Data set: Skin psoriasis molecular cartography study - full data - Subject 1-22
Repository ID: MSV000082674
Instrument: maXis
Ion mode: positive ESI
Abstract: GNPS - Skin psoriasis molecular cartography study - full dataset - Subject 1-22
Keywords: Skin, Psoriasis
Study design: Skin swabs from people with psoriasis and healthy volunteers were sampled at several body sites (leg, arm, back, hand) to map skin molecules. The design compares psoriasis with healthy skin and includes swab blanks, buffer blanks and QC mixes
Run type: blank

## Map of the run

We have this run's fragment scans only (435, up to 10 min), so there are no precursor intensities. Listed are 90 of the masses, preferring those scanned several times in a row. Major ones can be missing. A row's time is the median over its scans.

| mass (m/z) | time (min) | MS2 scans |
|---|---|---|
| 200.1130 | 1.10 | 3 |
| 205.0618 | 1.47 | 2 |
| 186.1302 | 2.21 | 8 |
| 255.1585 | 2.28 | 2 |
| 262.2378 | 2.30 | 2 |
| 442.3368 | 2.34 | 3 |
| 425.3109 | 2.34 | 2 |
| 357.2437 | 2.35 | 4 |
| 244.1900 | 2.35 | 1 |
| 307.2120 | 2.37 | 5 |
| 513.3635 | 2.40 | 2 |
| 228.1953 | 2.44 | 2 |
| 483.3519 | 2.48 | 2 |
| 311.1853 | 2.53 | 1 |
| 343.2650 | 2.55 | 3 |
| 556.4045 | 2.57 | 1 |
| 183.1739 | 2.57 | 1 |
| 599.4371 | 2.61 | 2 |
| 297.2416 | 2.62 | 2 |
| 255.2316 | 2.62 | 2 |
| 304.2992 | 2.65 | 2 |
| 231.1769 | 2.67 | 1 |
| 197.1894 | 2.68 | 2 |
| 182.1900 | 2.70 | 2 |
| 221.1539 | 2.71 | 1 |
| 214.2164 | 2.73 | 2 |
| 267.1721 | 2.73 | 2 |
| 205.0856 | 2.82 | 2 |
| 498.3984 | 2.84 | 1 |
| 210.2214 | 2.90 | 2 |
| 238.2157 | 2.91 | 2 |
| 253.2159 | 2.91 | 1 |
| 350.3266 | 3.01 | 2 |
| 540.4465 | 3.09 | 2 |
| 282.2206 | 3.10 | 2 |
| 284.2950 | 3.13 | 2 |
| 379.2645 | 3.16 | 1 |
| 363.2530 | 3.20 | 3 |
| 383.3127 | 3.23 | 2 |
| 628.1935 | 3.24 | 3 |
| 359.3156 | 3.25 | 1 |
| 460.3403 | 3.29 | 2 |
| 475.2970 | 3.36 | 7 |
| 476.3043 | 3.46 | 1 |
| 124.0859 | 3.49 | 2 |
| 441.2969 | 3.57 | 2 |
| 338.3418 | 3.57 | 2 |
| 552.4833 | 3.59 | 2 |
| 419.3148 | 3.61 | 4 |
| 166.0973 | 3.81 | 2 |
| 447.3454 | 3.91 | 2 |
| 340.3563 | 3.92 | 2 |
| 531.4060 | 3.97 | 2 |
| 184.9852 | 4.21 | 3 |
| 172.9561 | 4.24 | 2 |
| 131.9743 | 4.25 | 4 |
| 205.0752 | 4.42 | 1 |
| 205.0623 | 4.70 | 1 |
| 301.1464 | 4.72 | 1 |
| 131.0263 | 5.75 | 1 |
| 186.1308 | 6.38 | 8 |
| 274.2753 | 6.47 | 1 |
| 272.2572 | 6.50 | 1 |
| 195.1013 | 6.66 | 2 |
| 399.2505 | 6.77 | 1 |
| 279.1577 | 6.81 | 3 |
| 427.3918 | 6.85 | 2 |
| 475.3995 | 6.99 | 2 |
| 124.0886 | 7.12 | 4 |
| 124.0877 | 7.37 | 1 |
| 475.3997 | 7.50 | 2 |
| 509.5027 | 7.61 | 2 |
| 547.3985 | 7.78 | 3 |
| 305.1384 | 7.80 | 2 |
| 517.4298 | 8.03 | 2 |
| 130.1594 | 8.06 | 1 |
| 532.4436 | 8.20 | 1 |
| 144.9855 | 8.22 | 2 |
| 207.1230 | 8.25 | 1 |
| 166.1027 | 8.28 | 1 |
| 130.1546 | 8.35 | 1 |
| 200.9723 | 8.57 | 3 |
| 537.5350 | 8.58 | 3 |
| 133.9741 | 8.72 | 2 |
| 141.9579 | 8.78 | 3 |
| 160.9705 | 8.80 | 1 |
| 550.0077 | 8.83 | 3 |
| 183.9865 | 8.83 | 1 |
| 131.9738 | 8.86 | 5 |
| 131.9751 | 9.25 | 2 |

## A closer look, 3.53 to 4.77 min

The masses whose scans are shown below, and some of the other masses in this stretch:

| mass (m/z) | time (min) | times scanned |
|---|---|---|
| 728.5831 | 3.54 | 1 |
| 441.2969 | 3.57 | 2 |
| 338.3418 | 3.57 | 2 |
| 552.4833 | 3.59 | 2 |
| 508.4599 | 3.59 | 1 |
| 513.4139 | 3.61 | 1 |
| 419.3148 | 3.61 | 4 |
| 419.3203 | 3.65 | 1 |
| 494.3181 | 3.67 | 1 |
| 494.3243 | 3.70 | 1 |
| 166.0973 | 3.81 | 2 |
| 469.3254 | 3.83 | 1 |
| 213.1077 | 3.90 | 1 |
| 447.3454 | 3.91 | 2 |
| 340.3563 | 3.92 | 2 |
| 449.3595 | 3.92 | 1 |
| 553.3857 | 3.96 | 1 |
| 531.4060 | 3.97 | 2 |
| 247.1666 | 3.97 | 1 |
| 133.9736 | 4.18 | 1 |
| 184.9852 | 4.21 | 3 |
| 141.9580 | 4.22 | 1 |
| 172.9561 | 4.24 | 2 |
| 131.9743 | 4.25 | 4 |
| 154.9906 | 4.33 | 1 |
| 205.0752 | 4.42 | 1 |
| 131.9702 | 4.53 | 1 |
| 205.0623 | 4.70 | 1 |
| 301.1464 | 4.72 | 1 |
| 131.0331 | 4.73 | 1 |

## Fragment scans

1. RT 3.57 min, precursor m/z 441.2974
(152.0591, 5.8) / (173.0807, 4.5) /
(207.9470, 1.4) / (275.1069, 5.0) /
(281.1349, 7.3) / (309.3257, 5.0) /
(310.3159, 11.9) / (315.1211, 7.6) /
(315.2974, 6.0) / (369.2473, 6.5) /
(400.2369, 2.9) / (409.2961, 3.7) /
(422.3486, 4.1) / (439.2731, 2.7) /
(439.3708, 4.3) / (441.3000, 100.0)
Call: Composition C26H42NaO4+; not identified further. Another ion of the same compound would help confirm this.

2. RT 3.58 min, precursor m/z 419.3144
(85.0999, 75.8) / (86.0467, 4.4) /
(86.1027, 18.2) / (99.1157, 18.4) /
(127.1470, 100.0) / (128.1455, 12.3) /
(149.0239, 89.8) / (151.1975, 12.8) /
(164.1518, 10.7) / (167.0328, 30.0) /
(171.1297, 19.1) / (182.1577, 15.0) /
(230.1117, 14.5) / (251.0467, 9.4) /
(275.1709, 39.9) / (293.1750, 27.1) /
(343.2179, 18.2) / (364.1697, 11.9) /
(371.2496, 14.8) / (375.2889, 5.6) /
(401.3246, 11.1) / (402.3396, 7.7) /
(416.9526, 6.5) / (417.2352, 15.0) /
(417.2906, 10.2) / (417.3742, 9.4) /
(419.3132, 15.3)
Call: Likely formula C26H42O4 ([M+H]+, ion C26H43O4+). Confidence 0.89. Likely class: Benzene and substituted derivatives.
Peaks: m/z 419.3132 C26H43O4+ (precursor); m/z 375.2889 C24H39O3+ (C2H4O lost); m/z 293.1750 C17H25O4+; m/z 167.0328 C8H7O4+; m/z 149.0239 C8H5O3+; m/z 127.1470 C9H19+; m/z 99.1157 C7H15+; m/z 85.0999 C6H13+
Chance of each structure for C26H42O4 [M+H]+: Diisononyl phthalate, CC(C)CCCCCCOC(=O)c1ccccc1C(=O)OCCCCCCC(C)C, p=0.10; Bis(3,5,5-trimethylhexyl) phthalate, CC(CCOC(=O)c1ccccc1C(=O)OCCC(C)CC(C)(C)C)CC(C)(C)C, p=0.06; Octyl decyl phthalate, CCCCCCCCCCOC(=O)c1ccccc1C(=O)OCCCCCCCC, p=0.04; other, p=0.80

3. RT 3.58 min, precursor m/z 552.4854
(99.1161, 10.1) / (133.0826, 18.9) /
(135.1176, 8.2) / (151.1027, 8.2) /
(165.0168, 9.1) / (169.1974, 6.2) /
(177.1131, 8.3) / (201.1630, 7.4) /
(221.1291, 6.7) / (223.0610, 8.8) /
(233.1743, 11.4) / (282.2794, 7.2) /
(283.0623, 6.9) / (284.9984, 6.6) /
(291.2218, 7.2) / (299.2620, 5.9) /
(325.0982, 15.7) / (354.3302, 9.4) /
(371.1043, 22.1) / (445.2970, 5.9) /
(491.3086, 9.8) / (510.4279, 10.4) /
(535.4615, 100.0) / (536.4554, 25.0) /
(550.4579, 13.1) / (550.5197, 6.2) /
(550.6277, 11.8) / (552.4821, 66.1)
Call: Mass differences fit NH3 to 535.4615. Low-mass fragments fit 135.1176 C10H15+, 99.1161 C7H15+.

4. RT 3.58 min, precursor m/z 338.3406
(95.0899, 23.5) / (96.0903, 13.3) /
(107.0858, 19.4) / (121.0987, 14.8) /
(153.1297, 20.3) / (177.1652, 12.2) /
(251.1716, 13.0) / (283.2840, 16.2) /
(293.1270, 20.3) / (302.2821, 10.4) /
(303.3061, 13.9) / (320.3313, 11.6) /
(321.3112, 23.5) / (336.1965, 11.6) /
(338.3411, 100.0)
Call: Likely formula C22H43NO ([M+H]+, ion C22H44NO+).

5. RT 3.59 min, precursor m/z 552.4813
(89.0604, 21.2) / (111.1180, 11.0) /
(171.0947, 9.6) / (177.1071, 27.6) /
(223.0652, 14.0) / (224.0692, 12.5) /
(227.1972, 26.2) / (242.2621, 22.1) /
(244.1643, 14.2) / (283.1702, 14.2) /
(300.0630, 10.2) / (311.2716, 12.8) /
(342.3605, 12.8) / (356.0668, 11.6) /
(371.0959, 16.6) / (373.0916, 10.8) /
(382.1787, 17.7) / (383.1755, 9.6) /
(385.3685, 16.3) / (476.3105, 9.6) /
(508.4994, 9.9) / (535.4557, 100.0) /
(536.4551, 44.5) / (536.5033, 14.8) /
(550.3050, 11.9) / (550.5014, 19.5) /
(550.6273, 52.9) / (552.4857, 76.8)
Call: Mass differences fit NH3 to 535.4557. Low-mass fragments fit 89.0604 C4H9O2+.

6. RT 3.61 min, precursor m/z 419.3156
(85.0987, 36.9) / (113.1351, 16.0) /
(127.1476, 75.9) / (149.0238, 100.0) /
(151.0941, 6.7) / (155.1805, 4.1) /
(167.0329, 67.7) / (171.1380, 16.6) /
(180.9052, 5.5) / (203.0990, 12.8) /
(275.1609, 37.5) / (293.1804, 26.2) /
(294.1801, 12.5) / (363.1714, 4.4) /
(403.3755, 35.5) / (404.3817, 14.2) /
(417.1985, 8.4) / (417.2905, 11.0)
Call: Likely formula C26H42O4 ([M+H]+, ion C26H43O4+). Confidence 0.83. Likely class: Benzene and substituted derivatives. A better scan would help confirm this.
Peaks: m/z 294.1801 C17H26O4+•; m/z 171.1380 C10H19O2+; m/z 167.0329 C8H7O4+; m/z 155.1805 C11H23+; m/z 149.0238 C8H5O3+; m/z 127.1476 C9H19+
Chance of each structure for C26H42O4 [M+H]+: Diisononyl phthalate, CC(C)CCCCCCOC(=O)c1ccccc1C(=O)OCCCCCCC(C)C, p=0.09; Bis(3,5,5-trimethylhexyl) phthalate, CC(CCOC(=O)c1ccccc1C(=O)OCCC(C)CC(C)(C)C)CC(C)(C)C, p=0.06; Octyl decyl phthalate, CCCCCCCCCCOC(=O)c1ccccc1C(=O)OCCCCCCCC, p=0.04; other, p=0.81

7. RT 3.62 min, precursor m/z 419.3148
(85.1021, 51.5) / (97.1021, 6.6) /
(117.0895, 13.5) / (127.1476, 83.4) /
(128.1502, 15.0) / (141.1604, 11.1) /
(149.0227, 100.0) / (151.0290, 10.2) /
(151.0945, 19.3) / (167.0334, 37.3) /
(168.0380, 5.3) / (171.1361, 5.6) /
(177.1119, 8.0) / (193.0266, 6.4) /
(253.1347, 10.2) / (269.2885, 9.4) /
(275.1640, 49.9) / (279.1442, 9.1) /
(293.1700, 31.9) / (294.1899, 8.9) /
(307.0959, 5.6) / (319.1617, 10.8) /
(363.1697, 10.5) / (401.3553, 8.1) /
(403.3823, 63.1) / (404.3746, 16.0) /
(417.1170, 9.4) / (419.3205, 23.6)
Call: Likely formula C26H42O4 ([M+H]+, ion C26H43O4+). Confidence 0.83. Likely class: Benzene and substituted derivatives. A better scan would help confirm this.
Peaks: m/z 275.1640 C17H23O3+; m/z 167.0334 C8H7O4+; m/z 149.0227 C8H5O3+; m/z 127.1476 C9H19+; m/z 97.1021 C7H13+; m/z 85.1021 C6H13+
Chance of each structure for C26H42O4 [M+H]+: Diisononyl phthalate, CC(C)CCCCCCOC(=O)c1ccccc1C(=O)OCCCCCCC(C)C, p=0.09; Bis(3,5,5-trimethylhexyl) phthalate, CC(CCOC(=O)c1ccccc1C(=O)OCCC(C)CC(C)(C)C)CC(C)(C)C, p=0.06; Octyl decyl phthalate, CCCCCCCCCCOC(=O)c1ccccc1C(=O)OCCCCCCCC, p=0.04; other, p=0.81

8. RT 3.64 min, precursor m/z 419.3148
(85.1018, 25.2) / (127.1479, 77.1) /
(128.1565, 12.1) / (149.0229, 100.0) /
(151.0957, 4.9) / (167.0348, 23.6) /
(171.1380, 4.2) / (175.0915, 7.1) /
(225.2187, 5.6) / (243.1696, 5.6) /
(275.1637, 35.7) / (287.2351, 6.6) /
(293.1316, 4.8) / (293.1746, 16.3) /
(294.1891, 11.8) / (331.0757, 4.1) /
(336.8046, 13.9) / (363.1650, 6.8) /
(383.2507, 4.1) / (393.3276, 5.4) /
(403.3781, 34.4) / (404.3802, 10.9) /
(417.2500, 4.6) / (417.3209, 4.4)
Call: [M+H]+ of C26H42O4; a weak lead is Diisononyl phthalate, CC(C)CCCCCCOC(=O)c1ccccc1C(=O)OCCCCCCC(C)C or something close to it. Confidence 0.60. Likely class: Benzene and substituted derivatives.
Peaks: m/z 293.1746 C17H25O4+; m/z 287.2351 C20H31O+; m/z 275.1637 C17H23O3+; m/z 171.1380 C10H19O2+; m/z 167.0348 C8H7O4+; m/z 151.0957 C6H15O4+; m/z 149.0229 C8H5O3+; m/z 127.1479 C9H19+; m/z 85.1018 C6H13+
Chance of each structure for C26H42O4 [M+H]+: Diisononyl phthalate, CC(C)CCCCCCOC(=O)c1ccccc1C(=O)OCCCCCCC(C)C, p=0.41; Bis(3,5,5-trimethylhexyl) phthalate, CC(CCOC(=O)c1ccccc1C(=O)OCCC(C)CC(C)(C)C)CC(C)(C)C, p=0.06; Di(2,6-dimethyl-4-heptyl) phthalate, CC(C)CC(CC(C)C)OC(=O)c1ccccc1C(=O)OC(CC(C)C)CC(C)C, p=0.03; bis(4,6-dimethylheptyl) benzene-1,2-dicarboxylate, CC(C)CC(C)CCCOC(=O)c1ccccc1C(=O)OCCCC(C)CC(C)C, p=0.03; other, p=0.47

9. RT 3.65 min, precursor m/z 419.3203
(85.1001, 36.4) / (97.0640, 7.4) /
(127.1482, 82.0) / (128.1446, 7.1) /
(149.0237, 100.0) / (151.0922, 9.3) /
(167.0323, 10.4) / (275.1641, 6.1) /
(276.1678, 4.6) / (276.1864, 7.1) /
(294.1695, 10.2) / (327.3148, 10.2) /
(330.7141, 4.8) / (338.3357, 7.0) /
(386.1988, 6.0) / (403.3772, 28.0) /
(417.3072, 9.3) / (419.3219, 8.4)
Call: Candidate ion formulas, none certain: C23H47O4S+, score 0.10. Low-mass fragments fit 127.1482 C9H19+, 85.1001 C6H13+.

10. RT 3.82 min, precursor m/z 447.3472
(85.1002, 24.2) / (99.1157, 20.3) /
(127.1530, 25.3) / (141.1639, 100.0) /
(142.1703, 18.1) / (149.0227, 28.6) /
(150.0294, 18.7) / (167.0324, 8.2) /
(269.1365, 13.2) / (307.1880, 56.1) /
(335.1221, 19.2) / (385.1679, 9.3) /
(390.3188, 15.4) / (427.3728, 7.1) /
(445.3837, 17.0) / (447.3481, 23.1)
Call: Likely formula C28H46O4 ([M+H]+, ion C28H47O4+). Confidence 0.86. Likely class: Benzene and substituted derivatives.
Peaks: m/z 447.3481 C28H47O4+ (precursor); m/z 307.1880 C18H27O4+; m/z 167.0324 C8H7O4+; m/z 149.0227 C8H5O3+; m/z 141.1639 C10H21+; m/z 99.1157 C7H15+; m/z 85.1002 C6H13+

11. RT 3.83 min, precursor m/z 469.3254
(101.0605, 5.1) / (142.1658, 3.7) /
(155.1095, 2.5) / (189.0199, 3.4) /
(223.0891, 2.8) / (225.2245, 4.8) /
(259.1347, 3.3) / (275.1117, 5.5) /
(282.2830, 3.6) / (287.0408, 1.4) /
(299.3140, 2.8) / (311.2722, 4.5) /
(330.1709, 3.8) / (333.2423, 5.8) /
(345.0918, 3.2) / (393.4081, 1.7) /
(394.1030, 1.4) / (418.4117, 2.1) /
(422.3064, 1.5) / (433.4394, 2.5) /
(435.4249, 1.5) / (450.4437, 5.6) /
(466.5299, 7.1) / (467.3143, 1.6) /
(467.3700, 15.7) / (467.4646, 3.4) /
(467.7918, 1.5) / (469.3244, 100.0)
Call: Appears at about the same time as scan 10, and the two masses fit one molecule, C28H46O4, as [M+H]+ there and [M+Na]+ here. That would make the ion C28H46NaO4+.

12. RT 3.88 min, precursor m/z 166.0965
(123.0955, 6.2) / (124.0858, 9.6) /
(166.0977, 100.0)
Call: Tentative composition C8H12N3O+. A better scan would help confirm this. Confidence 0.80.
Peaks: m/z 166.0977 C8H12N3O+ (precursor); m/z 124.0858 C6H10N3+ (C2H2O lost)
Chance of each structure for C8H11N3O [M+H]+: N-(2,5-dimethylpyrimidin-4-yl)acetamide, CC(=O)Nc1nc(C)ncc1C (in silico), p=0.06; CC(=O)Nc1cnc(C)nc1C (in silico), p=0.03; CC(=O)Nc1nc(C)cnc1C (in silico), p=0.03; other, p=0.88

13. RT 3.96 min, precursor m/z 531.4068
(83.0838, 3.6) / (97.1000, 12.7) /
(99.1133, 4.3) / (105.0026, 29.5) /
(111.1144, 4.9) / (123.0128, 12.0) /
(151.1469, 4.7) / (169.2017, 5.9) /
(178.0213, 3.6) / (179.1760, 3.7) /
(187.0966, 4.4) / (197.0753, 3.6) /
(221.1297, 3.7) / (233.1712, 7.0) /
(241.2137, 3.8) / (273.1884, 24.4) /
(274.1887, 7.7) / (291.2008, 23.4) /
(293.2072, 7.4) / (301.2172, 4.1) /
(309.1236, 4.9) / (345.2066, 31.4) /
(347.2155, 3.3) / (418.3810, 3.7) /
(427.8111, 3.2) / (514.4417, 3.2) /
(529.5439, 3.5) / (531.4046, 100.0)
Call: [M+H]+ of C30H58O5S; probably CCCCCCCCCCCCOC(=O)CCSCCC(=O)OCCCCCCC(O)CCCCC or a near isomer.

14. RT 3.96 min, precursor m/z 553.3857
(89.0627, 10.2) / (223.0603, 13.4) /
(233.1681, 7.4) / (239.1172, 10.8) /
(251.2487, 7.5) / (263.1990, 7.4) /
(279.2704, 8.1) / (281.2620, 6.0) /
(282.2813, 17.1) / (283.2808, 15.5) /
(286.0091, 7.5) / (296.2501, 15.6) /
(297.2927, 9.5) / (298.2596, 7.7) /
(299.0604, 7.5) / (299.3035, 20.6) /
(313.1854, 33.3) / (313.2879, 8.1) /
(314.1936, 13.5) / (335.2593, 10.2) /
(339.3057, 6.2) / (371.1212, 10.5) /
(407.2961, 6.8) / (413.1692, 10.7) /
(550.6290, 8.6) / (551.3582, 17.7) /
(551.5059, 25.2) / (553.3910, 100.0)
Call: Appears at about the same time as scan 13, and the two masses fit one molecule, C30H58O5S, as [M+H]+ there and [M+Na]+ here. So this ion is probably C30H58NaO5S+.

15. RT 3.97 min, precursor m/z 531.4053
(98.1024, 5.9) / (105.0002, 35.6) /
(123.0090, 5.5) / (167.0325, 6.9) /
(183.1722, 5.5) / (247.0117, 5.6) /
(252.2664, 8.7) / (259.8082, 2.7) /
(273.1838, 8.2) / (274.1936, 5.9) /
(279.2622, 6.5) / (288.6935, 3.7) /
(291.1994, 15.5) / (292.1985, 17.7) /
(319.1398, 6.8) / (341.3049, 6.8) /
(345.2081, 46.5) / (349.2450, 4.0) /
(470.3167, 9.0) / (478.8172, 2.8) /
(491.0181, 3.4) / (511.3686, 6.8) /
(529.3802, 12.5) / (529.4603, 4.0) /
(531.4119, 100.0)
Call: [M+H]+ of C30H58O5S; probably CCCCCCCCCCCCOC(=O)CCSCCC(=O)OCCCCCCC(O)CCCCC or a near isomer. Confidence 0.77.
Peaks: m/z 531.4119 C30H59O5S+ (precursor); m/z 345.2081 C18H33O4S+; m/z 341.3049 C21H41O3+; m/z 291.1994 C15H31O3S+; m/z 274.1936 C18H26O2+•; m/z 273.1838 C18H25O2+; m/z 105.0002 C3H5O2S+

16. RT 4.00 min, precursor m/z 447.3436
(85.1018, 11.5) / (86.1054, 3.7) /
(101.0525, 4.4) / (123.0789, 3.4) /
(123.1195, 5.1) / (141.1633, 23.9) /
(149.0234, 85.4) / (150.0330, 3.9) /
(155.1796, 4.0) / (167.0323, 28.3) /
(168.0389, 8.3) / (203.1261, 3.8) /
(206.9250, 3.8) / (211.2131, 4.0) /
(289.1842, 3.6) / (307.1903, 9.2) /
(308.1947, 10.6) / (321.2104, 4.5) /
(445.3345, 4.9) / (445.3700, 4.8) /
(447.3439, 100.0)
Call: Tentative composition C28H47O4+. A better scan would help confirm this. Confidence 0.69.
Peaks: m/z 447.3439 C28H47O4+ (precursor); m/z 307.1903 C18H27O4+; m/z 203.1261 C10H19O4+; m/z 155.1796 C11H23+; m/z 149.0234 C8H5O3+; m/z 141.1633 C10H21+; m/z 85.1018 C6H13+

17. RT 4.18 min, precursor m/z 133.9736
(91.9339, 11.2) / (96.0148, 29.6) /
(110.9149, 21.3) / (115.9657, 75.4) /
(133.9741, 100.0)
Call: Tentative composition C3H4NOS2+.

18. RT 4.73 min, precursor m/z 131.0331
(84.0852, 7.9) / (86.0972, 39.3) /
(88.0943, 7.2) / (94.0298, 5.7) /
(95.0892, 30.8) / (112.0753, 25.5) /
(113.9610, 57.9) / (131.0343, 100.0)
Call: No annotation.

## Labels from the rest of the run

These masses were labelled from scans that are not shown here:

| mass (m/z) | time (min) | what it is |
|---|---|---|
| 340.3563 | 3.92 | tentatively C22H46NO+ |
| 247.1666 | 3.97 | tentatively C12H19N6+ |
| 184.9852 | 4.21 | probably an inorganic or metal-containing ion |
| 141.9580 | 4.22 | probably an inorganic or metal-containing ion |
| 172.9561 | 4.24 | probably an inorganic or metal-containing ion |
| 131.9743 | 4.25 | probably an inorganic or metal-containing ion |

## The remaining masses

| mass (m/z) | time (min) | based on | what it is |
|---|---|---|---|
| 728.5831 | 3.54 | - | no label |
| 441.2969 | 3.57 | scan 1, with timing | probably [M+Na]+ of the molecule that gives 419.3148 (tentatively Diisononyl phthalate or an isomer), usually a lab contaminant |
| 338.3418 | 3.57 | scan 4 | probably C22H43NO [M+H]+ |
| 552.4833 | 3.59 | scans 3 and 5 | no label |
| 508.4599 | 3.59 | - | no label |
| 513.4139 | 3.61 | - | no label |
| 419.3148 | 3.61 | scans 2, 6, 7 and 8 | tentatively Diisononyl phthalate or an isomer, C26H42O4 [M+H]+, usually a lab contaminant |
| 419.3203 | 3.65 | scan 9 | no label |
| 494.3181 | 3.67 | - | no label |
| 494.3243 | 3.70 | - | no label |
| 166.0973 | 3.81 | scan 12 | tentatively C8H12N3O+ |
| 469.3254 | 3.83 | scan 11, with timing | probably [M+Na]+ of the molecule that gives 447.3454 (C28H46O4) |
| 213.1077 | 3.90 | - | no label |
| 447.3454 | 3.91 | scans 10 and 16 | probably C28H46O4 [M+H]+ |
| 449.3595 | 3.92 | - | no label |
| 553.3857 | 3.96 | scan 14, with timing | probably [M+Na]+ of the molecule that gives 531.4060 (likely CCCCCCCCCCCCOC(=O)CCSCCC(=O)OCCCCCCC(O)CCCCC or an isomer), usually a lab contaminant |
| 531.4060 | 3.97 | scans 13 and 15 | likely CCCCCCCCCCCCOC(=O)CCSCCC(=O)OCCCCCCC(O)CCCCC or an isomer, C30H58O5S [M+H]+, usually a lab contaminant |
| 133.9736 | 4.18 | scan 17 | tentatively C3H4NOS2+ |
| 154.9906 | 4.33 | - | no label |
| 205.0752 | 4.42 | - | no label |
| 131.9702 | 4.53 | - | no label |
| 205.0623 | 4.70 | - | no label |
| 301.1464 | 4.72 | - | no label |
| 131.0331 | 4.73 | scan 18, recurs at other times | no label (perhaps background, or a peak's tail) |

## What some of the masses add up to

- At 3.61 min, 2 masses probably come from one molecule, tentatively Diisononyl phthalate or an isomer (C26H42O4), usually a lab contaminant: 419.3148 [M+H]+ and 441.2969 [M+Na]+.
- At 3.91 min, 2 masses probably come from one molecule, C28H46O4: 447.3454 [M+H]+ and 469.3254 [M+Na]+.
- At 3.97 min, 2 masses probably come from one molecule, likely CCCCCCCCCCCCOC(=O)CCSCCC(=O)OCCCCCCC(O)CCCCC or an isomer (C30H58O5S), usually a lab contaminant: 531.4060 [M+H]+ and 553.3857 [M+Na]+.